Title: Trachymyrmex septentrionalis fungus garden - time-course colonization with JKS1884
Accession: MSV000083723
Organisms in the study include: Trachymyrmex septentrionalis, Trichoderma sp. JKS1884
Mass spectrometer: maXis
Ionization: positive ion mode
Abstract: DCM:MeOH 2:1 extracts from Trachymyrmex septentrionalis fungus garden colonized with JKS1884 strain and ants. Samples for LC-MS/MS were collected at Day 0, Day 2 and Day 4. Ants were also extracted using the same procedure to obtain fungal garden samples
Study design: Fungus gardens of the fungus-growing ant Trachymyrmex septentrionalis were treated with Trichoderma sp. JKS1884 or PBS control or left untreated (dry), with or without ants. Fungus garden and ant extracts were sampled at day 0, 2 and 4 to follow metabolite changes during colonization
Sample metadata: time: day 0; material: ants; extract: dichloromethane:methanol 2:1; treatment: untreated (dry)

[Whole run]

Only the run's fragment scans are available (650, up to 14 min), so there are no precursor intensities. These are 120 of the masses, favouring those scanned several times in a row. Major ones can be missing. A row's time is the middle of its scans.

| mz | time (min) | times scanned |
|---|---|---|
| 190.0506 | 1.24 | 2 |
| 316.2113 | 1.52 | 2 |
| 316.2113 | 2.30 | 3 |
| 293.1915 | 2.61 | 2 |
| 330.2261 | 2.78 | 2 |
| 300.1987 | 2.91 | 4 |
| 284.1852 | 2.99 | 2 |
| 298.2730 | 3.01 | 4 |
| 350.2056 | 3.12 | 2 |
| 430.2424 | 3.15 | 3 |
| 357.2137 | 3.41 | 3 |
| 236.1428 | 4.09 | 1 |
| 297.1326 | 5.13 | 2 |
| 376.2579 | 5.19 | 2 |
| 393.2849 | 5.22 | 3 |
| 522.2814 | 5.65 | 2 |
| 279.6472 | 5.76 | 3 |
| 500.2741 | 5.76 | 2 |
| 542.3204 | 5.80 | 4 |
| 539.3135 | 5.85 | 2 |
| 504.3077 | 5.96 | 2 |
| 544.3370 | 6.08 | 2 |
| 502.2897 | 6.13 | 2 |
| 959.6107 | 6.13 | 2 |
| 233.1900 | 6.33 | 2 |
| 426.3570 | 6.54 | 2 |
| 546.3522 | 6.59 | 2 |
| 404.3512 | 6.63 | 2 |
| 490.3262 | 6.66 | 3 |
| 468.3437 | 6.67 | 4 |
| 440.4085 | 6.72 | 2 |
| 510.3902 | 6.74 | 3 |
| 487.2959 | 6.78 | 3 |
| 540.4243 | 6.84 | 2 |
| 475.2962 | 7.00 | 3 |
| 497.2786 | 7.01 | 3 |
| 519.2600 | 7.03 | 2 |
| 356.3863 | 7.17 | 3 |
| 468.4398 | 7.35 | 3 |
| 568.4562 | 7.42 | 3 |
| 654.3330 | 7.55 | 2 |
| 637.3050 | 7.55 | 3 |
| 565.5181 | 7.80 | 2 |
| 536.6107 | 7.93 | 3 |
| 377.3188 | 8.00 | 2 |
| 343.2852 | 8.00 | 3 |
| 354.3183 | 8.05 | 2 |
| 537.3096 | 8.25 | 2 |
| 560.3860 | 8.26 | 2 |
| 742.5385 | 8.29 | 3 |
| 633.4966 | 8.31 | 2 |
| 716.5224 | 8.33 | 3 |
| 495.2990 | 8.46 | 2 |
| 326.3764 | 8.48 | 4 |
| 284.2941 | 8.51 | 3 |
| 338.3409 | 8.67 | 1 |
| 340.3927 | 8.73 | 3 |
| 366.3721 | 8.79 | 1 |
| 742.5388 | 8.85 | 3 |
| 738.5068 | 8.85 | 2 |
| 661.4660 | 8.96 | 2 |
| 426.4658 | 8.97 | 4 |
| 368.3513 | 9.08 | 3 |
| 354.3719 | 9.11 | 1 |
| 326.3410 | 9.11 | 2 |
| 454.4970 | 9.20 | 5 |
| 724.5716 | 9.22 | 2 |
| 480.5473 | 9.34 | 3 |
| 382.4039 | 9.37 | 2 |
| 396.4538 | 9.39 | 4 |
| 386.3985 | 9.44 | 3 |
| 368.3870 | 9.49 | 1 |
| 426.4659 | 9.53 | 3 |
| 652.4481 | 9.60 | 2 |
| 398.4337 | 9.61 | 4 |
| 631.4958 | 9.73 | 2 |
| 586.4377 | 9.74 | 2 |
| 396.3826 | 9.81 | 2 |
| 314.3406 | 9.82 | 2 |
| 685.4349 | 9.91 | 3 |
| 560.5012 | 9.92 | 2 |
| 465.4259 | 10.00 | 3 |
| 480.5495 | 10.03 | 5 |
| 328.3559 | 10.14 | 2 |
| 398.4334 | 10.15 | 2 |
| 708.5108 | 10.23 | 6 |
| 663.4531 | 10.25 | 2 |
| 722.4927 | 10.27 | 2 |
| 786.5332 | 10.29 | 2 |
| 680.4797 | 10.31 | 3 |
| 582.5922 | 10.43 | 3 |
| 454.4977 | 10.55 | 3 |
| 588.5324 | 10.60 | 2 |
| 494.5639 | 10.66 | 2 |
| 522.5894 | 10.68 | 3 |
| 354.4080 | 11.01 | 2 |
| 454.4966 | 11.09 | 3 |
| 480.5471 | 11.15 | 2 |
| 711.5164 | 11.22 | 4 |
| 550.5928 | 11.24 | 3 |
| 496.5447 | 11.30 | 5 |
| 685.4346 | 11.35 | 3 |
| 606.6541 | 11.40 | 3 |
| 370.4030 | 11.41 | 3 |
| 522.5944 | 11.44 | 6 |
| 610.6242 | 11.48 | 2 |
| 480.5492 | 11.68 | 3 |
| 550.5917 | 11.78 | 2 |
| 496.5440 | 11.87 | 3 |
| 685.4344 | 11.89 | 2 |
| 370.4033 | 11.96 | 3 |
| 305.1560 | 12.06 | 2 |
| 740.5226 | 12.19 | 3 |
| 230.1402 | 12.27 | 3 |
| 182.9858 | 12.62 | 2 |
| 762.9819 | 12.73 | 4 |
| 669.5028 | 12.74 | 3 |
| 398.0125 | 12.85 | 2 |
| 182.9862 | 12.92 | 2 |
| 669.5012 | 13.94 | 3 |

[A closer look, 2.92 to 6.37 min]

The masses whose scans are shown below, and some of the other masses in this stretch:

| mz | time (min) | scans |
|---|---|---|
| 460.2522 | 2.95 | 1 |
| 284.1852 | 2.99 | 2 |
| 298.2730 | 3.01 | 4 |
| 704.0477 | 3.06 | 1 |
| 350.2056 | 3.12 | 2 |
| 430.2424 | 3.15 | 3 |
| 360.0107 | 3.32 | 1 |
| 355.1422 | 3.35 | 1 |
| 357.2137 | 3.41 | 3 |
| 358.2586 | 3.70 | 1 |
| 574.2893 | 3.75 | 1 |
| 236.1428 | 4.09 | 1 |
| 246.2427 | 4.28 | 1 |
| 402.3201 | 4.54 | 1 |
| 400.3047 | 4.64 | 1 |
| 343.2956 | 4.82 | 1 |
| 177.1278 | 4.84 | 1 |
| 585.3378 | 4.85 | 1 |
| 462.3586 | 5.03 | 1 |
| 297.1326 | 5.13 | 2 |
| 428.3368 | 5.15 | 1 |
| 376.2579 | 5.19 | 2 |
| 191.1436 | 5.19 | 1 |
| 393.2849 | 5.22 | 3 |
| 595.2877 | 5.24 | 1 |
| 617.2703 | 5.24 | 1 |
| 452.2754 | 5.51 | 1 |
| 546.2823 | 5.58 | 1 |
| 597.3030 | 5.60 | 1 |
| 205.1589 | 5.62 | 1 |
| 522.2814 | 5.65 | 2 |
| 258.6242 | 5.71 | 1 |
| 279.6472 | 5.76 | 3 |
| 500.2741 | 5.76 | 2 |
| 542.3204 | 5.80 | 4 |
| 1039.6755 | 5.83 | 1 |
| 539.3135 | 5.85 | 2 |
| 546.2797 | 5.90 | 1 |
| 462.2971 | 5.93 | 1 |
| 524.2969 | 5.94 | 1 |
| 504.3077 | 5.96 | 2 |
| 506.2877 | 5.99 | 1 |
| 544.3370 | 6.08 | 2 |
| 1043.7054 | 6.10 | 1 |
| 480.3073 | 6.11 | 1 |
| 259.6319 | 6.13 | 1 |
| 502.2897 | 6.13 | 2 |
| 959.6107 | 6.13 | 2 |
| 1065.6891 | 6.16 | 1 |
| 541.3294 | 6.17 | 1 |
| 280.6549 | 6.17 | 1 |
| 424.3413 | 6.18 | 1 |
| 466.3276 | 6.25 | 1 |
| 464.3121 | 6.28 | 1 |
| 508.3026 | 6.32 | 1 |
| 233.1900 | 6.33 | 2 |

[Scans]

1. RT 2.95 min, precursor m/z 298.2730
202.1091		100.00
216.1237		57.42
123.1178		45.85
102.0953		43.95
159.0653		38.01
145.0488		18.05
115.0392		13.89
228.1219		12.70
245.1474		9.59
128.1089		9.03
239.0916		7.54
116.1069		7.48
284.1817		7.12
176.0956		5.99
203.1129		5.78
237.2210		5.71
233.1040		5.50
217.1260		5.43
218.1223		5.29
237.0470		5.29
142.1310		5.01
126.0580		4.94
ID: Composition C18H36NO2+; not identified further. Much of the strong signal is not assigned to this ion.

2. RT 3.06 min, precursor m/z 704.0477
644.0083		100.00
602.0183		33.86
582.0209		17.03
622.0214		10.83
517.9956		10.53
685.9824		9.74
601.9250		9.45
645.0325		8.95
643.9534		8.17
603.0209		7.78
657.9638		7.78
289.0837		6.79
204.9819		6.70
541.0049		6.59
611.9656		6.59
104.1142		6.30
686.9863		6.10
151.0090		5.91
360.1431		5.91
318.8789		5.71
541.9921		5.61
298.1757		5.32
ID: C18H21F3N3O23+ fits the precursor's mass; [M+H]+ of C18H20F3N3O23. Structure not assigned.
Fragment ions: 644.0083 C16H15F3N2O22+•; 622.0214 C17H17FNO23+

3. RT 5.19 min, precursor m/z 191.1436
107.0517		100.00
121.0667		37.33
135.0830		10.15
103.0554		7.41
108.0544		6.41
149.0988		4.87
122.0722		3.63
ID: Ion formula probably C13H19O+. This spectrum alone may not be enough to confirm it. Much of the strong signal is not assigned to this ion.

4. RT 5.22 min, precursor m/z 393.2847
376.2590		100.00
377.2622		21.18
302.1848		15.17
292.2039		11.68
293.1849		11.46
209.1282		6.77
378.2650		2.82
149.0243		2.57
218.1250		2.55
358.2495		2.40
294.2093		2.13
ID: Tentatively CC(C)(C)C(=O)Nc1cc(NC(=O)C(C)(C)C)cc(NC(=O)C(C)(C)C)c1 (C21H33N3O3, [M+NH4]+). (p = 0.66). Class: Benzene and substituted derivatives.
Fragment ions: 376.2590 C21H34N3O3+; 292.2039 C16H26N3O2+; 209.1282 C11H17N2O2+
Possible structures for C21H33N3O3 [M+NH4]+ (probability): CC(C)(C)C(=O)Nc1cc(NC(=O)C(C)(C)C)cc(NC(=O)C(C)(C)C)c1 (0.66); N-[3,5-bis(2-methylbutanoylamino)phenyl]-2-methylbutanamide, CCC(C)C(=O)Nc1cc(NC(=O)C(C)CC)cc(NC(=O)C(C)CC)c1 (0.05); not listed (0.29)

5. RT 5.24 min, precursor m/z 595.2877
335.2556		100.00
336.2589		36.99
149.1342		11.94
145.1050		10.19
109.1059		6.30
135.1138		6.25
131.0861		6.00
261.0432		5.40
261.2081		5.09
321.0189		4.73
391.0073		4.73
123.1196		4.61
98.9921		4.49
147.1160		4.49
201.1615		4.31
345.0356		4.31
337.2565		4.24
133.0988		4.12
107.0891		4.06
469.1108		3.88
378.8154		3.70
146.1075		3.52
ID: Composition C27H48O12P+; not identified further. Another ion of the same compound would help confirm this.

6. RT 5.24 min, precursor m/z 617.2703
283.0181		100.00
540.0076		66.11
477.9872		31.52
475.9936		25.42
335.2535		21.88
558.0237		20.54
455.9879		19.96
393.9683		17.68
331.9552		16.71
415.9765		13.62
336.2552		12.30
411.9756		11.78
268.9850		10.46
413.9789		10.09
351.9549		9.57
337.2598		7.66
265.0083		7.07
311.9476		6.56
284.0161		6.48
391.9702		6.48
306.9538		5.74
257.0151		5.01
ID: Ion C27H47NaO12P+, likely [M+Na]+ of C27H47O12P; structure open. Much of the strong signal is not assigned to this ion.

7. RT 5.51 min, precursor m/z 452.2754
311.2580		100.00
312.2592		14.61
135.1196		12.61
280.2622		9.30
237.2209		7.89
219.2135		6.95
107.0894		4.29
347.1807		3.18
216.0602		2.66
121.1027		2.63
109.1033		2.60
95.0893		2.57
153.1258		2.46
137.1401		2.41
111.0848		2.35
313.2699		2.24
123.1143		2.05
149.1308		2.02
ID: Fragments are those of a lysophosphatidylethanolamine. Mass fits LPE 16:1, C21H42NO7P, as [M+H]+. The chain is known only by its carbons and double bonds.
Fragment ions: 311.2580 C19H35O3+; 237.2209 C16H29O+

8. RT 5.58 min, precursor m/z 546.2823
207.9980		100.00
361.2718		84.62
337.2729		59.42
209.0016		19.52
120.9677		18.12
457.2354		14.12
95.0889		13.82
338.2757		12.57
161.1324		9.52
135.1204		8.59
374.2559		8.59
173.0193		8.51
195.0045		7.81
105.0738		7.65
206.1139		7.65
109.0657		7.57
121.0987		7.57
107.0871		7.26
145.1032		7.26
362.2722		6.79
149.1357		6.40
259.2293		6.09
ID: Ion formula probably C26H45NO9P+. This scan alone may not settle the call.

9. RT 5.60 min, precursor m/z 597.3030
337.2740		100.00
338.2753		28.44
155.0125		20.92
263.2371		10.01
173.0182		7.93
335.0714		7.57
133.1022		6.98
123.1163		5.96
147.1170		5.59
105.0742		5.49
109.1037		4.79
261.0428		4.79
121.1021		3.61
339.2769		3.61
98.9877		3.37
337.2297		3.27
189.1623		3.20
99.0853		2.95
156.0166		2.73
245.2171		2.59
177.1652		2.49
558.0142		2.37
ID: Tentatively the lipid LPI 18:2 (C27H49O12P, [M+H]+). (p = 0.65).
Fragment ions: 337.2740 C21H37O3+; 263.2371 C18H31O+; 147.1170 C11H15+; 133.1022 C10H13+

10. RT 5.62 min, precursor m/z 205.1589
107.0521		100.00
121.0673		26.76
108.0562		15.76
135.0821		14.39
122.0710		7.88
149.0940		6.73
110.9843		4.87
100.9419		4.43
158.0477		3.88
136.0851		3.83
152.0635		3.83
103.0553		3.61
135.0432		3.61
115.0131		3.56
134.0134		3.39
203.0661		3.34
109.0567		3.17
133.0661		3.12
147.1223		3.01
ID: Composition C14H21O+; not identified further. This scan alone may not settle the call. Much of the strong signal is not assigned to this ion.

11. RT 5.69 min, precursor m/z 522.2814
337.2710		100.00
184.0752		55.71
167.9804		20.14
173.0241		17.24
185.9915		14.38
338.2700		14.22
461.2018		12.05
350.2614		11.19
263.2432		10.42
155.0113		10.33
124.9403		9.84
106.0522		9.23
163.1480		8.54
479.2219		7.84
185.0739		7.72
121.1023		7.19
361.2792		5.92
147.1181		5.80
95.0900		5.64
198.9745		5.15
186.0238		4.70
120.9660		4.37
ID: Ion C24H45NO9P+, likely [M+H]+ of C24H44NO9P; structure open.

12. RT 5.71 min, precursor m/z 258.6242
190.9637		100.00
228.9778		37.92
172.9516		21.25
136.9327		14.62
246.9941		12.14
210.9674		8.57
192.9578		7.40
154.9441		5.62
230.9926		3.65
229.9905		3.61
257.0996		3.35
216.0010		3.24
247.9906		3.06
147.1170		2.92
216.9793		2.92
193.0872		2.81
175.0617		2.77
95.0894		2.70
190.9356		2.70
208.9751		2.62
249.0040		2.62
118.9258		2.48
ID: Likely inorganic or metal-containing ion. (p = 0.80)

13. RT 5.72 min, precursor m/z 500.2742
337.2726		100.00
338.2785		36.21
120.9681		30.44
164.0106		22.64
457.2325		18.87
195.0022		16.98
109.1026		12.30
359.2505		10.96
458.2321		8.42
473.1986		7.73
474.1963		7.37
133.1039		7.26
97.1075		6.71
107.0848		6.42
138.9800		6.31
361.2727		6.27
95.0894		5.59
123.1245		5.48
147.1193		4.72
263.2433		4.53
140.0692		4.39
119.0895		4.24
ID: Likely the lipid LPE 18:2 (C23H44NO7P, [M+Na]+). (p = 0.87).
Fragment ions: 458.2321 C20H38NNaO7P+; 457.2325 C21H39NaO7P+; 361.2727 C21H38NaO3+; 337.2726 C19H38NaO3+; 140.0692 C5H11NNaO2+; 138.9800 C2H4O5P+; 120.9681 C2H2O4P+; 109.1026 C8H13+

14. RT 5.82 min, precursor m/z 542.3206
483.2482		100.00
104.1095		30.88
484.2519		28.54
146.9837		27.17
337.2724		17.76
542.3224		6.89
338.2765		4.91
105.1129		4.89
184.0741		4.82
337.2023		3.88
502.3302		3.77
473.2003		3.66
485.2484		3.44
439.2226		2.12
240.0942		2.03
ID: Ion C26H50NNaO7P+, likely [M+Na]+ of C26H50NO7P; structure open. (p = 0.99).
Fragment ions: 542.3224 precursor; 483.2482 C23H41NaO7P+; 337.2724 C19H38NaO3+

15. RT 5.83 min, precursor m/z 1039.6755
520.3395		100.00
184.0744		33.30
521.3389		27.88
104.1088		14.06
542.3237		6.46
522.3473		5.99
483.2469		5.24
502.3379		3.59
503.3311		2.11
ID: Appears at about the same time as scan 14, and the two masses fit one molecule, C26H50NO7P, as [M+Na]+ there and [2M+H]+ here. The ion is then C52H101N2O14P2+.

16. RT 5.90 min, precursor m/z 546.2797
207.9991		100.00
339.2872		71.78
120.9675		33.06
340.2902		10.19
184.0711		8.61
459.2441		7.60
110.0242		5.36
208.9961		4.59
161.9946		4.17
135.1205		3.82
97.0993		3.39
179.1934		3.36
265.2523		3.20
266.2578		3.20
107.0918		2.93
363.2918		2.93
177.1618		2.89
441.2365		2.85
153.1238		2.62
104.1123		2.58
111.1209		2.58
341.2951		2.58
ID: Likely the lipid LPS 18:1 (C24H46NO9P, [M+Na]+). (p = 0.86).
Fragment ions: 339.2872 C19H40NaO3+; 207.9991 C3H8NNaO6P+; 161.9946 C2H6NNaO4P+; 110.0242 C5H4NO2+

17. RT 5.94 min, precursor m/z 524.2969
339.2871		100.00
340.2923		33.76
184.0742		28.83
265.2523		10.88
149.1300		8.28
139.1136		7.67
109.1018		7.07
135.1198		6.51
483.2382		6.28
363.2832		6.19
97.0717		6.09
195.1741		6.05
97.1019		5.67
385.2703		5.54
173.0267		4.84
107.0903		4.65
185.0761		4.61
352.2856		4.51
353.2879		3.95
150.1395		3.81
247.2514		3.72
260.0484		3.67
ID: Appears at about the same time as scan 16, and the two masses fit one molecule, C24H46NO9P, as [M+Na]+ there and [M+H]+ here. The ion is then C24H47NO9P+.

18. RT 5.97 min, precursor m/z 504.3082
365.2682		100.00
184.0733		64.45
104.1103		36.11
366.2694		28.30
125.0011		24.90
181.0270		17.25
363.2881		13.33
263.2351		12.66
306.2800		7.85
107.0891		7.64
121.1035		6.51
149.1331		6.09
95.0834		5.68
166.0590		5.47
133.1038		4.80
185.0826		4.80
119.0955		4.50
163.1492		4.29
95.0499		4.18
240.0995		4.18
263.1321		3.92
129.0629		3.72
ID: Ion formula probably C25H47NO7P+. (p = 0.61).
Fragment ions: 365.2682 C22H37O4+; 306.2800 C20H36NO+; 240.0995 C8H19NO5P+; 185.0826 C9H13O4+; 184.0733 C5H15NO4P+; 181.0270 C5H10O5P+; 163.1492 C12H19+; 149.1331 C11H17+; 125.0011 C2H6O4P+; 95.0499 C6H7O+

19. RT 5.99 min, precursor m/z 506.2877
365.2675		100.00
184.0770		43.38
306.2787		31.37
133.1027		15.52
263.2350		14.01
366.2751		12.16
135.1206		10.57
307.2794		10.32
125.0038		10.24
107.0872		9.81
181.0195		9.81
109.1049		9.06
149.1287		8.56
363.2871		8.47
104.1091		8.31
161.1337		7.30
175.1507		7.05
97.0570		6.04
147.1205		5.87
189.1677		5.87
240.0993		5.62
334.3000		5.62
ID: Ion formula probably C24H45NO8P+. This scan alone may not settle the call.

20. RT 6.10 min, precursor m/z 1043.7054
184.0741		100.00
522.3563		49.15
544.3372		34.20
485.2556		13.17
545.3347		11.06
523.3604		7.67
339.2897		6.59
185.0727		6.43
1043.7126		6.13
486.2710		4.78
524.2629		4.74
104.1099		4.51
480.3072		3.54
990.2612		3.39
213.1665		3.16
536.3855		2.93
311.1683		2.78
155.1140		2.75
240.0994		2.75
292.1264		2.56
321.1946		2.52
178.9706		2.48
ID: Composition C52H105N2O14P2+; not identified further. (p = 0.90).
Fragment ions: 1043.7126 precursor; 339.2897 C21H39O3+; 184.0741 C5H15NO4P+

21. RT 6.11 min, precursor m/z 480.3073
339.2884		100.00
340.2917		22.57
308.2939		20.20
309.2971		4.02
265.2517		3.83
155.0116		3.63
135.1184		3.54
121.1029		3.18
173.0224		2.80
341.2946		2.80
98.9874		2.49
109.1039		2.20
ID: Fragments are those of a lysophosphatidylethanolamine. Mass fits LPE 18:1, C23H46NO7P, as [M+H]+. Double-bond position and branching are not determined.

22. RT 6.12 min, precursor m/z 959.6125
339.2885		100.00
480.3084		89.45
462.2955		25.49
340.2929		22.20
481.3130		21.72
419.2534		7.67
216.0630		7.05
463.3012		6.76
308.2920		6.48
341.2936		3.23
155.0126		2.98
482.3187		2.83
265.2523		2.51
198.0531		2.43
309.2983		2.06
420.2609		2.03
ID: Elutes with scan 21, and the two masses fit one molecule, C23H46NO7P, as [M+H]+ there and [2M+H]+ here. So this ion is probably C46H93N2O14P2+.

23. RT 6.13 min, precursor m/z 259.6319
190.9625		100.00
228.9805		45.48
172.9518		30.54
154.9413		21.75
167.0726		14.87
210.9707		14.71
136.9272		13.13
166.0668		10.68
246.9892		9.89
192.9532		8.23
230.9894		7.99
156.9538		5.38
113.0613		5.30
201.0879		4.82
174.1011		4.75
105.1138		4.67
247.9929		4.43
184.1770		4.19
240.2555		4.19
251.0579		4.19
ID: Likely inorganic or metal-containing ion. (p = 0.80)

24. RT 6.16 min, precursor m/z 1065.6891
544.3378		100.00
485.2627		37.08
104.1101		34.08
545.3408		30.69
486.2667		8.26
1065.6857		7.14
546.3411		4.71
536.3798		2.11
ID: Composition C52H104N2NaO14P2+; not identified further. Much of the strong signal is not assigned to this ion.

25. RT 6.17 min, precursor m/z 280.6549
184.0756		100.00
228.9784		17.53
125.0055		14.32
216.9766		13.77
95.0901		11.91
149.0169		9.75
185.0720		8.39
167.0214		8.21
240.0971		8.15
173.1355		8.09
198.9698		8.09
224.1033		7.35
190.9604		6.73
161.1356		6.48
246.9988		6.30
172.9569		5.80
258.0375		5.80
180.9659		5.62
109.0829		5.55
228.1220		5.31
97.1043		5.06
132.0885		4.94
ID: Likely inorganic or metal-containing ion. This scan alone may not settle the call. (p = 0.78)

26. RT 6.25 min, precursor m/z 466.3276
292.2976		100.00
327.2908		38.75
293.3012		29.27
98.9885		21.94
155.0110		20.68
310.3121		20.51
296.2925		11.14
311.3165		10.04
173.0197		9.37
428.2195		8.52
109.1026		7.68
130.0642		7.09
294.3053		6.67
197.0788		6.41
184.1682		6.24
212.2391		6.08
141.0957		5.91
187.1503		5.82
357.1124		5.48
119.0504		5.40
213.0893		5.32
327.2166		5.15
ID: Composition C23H49NO6P+; not identified further. This scan alone may not settle the call.

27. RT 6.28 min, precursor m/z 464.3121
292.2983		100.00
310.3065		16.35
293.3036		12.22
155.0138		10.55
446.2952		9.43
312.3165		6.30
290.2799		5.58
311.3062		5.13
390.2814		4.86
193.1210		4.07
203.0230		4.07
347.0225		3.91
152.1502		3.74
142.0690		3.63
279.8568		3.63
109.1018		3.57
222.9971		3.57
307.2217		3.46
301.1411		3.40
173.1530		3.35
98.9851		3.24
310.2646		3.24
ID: Composition C23H47NO6P+; not identified further. This scan alone may not settle the call.

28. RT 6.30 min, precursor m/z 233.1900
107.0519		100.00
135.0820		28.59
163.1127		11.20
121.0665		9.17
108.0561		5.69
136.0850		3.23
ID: Ion formula probably C16H25O+. This scan alone may not settle the call. Much of the strong signal is not assigned to this ion.

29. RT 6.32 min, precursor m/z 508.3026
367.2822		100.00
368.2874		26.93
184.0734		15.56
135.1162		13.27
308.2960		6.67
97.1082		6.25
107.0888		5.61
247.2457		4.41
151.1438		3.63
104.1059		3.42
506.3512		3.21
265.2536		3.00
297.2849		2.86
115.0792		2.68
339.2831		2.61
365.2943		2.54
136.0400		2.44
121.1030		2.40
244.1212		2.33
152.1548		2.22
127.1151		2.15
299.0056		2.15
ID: Ion formula probably C24H47NO8P+. This scan alone may not settle the call.

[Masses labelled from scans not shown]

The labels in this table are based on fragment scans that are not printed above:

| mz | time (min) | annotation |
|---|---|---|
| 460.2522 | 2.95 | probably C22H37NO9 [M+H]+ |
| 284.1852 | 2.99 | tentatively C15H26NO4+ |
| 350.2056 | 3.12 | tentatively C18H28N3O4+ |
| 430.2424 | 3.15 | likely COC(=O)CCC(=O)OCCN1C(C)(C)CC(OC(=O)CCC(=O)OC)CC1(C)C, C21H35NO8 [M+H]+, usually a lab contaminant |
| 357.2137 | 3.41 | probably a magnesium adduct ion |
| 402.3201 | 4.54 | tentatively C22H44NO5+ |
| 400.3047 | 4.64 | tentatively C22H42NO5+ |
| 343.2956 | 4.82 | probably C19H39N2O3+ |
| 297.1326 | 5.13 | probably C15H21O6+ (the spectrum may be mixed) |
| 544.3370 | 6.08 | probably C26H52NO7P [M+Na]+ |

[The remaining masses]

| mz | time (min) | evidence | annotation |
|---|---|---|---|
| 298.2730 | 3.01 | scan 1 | probably C18H36NO2+ (the spectrum may be mixed) |
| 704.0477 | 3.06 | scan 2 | probably C18H20F3N3O23 [M+H]+ |
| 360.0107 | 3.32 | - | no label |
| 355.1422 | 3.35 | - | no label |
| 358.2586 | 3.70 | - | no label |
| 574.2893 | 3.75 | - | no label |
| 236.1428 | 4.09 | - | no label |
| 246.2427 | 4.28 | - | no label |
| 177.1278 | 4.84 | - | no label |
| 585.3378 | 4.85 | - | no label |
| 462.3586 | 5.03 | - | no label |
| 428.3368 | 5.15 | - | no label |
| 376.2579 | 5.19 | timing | probably [M+H]+ of the molecule that gives 393.2849 (C21H33N3O3), usually a lab contaminant |
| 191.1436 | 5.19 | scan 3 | tentatively C13H19O+ (the spectrum may be mixed) |
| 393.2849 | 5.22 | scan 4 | tentatively CC(C)(C)C(=O)Nc1cc(NC(=O)C(C)(C)C)cc(NC(=O)C(C)(C)C)c1, C21H33N3O3 [M+NH4]+, usually a lab contaminant |
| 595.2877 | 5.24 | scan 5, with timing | probably [M+H]+ of the molecule that gives 617.2703 (C27H47O12P) |
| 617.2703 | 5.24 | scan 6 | probably C27H47O12P [M+Na]+ (the spectrum may be mixed) |
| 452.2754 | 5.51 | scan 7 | LPE 16:1, C21H42NO7P [M+H]+ |
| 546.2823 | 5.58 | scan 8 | tentatively C26H45NO9P+ |
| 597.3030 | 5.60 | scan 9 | tentatively LPI 18:2, C27H49O12P [M+H]+ |
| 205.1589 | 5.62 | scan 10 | probably C14H21O+ (the spectrum may be mixed) |
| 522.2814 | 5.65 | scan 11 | probably C24H44NO9P [M+H]+ |
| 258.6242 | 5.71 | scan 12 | probably an inorganic or metal-containing ion |
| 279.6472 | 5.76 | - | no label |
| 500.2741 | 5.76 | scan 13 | likely LPE 18:2, C23H44NO7P [M+Na]+ |
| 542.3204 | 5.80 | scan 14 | probably C26H50NO7P [M+Na]+ |
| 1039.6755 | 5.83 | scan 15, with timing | probably [2M+H]+ of the molecule that gives 542.3204 (C26H50NO7P) |
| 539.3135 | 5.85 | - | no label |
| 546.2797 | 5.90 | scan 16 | likely LPS 18:1, C24H46NO9P [M+Na]+ |
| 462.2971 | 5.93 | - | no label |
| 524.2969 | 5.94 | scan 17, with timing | probably [M+H]+ of the molecule that gives 546.2797 (likely LPS 18:1) |
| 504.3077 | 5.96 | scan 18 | tentatively C25H47NO7P+ |
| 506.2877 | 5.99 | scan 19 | tentatively C24H45NO8P+ |
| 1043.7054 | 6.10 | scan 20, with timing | probably [2M+H]+ of the molecule that gives 544.3370 (C26H52NO7P) |
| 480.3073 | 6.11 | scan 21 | LPE 18:1, C23H46NO7P [M+H]+ |
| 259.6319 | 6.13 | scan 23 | probably an inorganic or metal-containing ion |
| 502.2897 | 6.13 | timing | probably [M+Na]+ of the molecule that gives 480.3073 (LPE 18:1) |
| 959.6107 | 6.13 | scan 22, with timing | probably [2M+H]+ of the molecule that gives 480.3073 (LPE 18:1) |
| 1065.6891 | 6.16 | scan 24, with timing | probably [2M+Na]+ of the molecule that gives 544.3370 (C26H52NO7P) |
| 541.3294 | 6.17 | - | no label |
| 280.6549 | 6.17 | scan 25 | probably an inorganic or metal-containing ion |
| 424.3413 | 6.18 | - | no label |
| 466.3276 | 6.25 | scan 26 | probably C23H49NO6P+ |
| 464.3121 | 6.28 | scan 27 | probably C23H47NO6P+ |
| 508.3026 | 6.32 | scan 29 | tentatively C24H47NO8P+ |
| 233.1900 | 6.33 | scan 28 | tentatively C16H25O+ (the spectrum may be mixed) |

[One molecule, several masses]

- At 5.22 min, 2 masses probably come from one molecule, tentatively CC(C)(C)C(=O)Nc1cc(NC(=O)C(C)(C)C)cc(NC(=O)C(C)(C)C)c1 (C21H33N3O3), usually a lab contaminant: 393.2849 [M+NH4]+ and 376.2579 [M+H]+.
- At 5.24 min, 2 masses probably come from one molecule, C27H47O12P: 617.2703 [M+Na]+ and 595.2877 [M+H]+.
- At 5.80 min, 2 masses probably come from one molecule, C26H50NO7P: 542.3204 [M+Na]+ and 1039.6755 [2M+H]+.
- At 5.90 min, 2 masses probably come from one molecule, likely LPS 18:1 (C24H46NO9P): 546.2797 [M+Na]+ and 524.2969 [M+H]+.
- At 6.08 min, 3 masses probably come from one molecule, C26H52NO7P: 544.3370 [M+Na]+, 1043.7054 [2M+H]+ and 1065.6891 [2M+Na]+.
- At 6.11 min, 3 masses probably come from one molecule, LPE 18:1 (C23H46NO7P): 480.3073 [M+H]+, 502.2897 [M+Na]+ and 959.6107 [2M+H]+.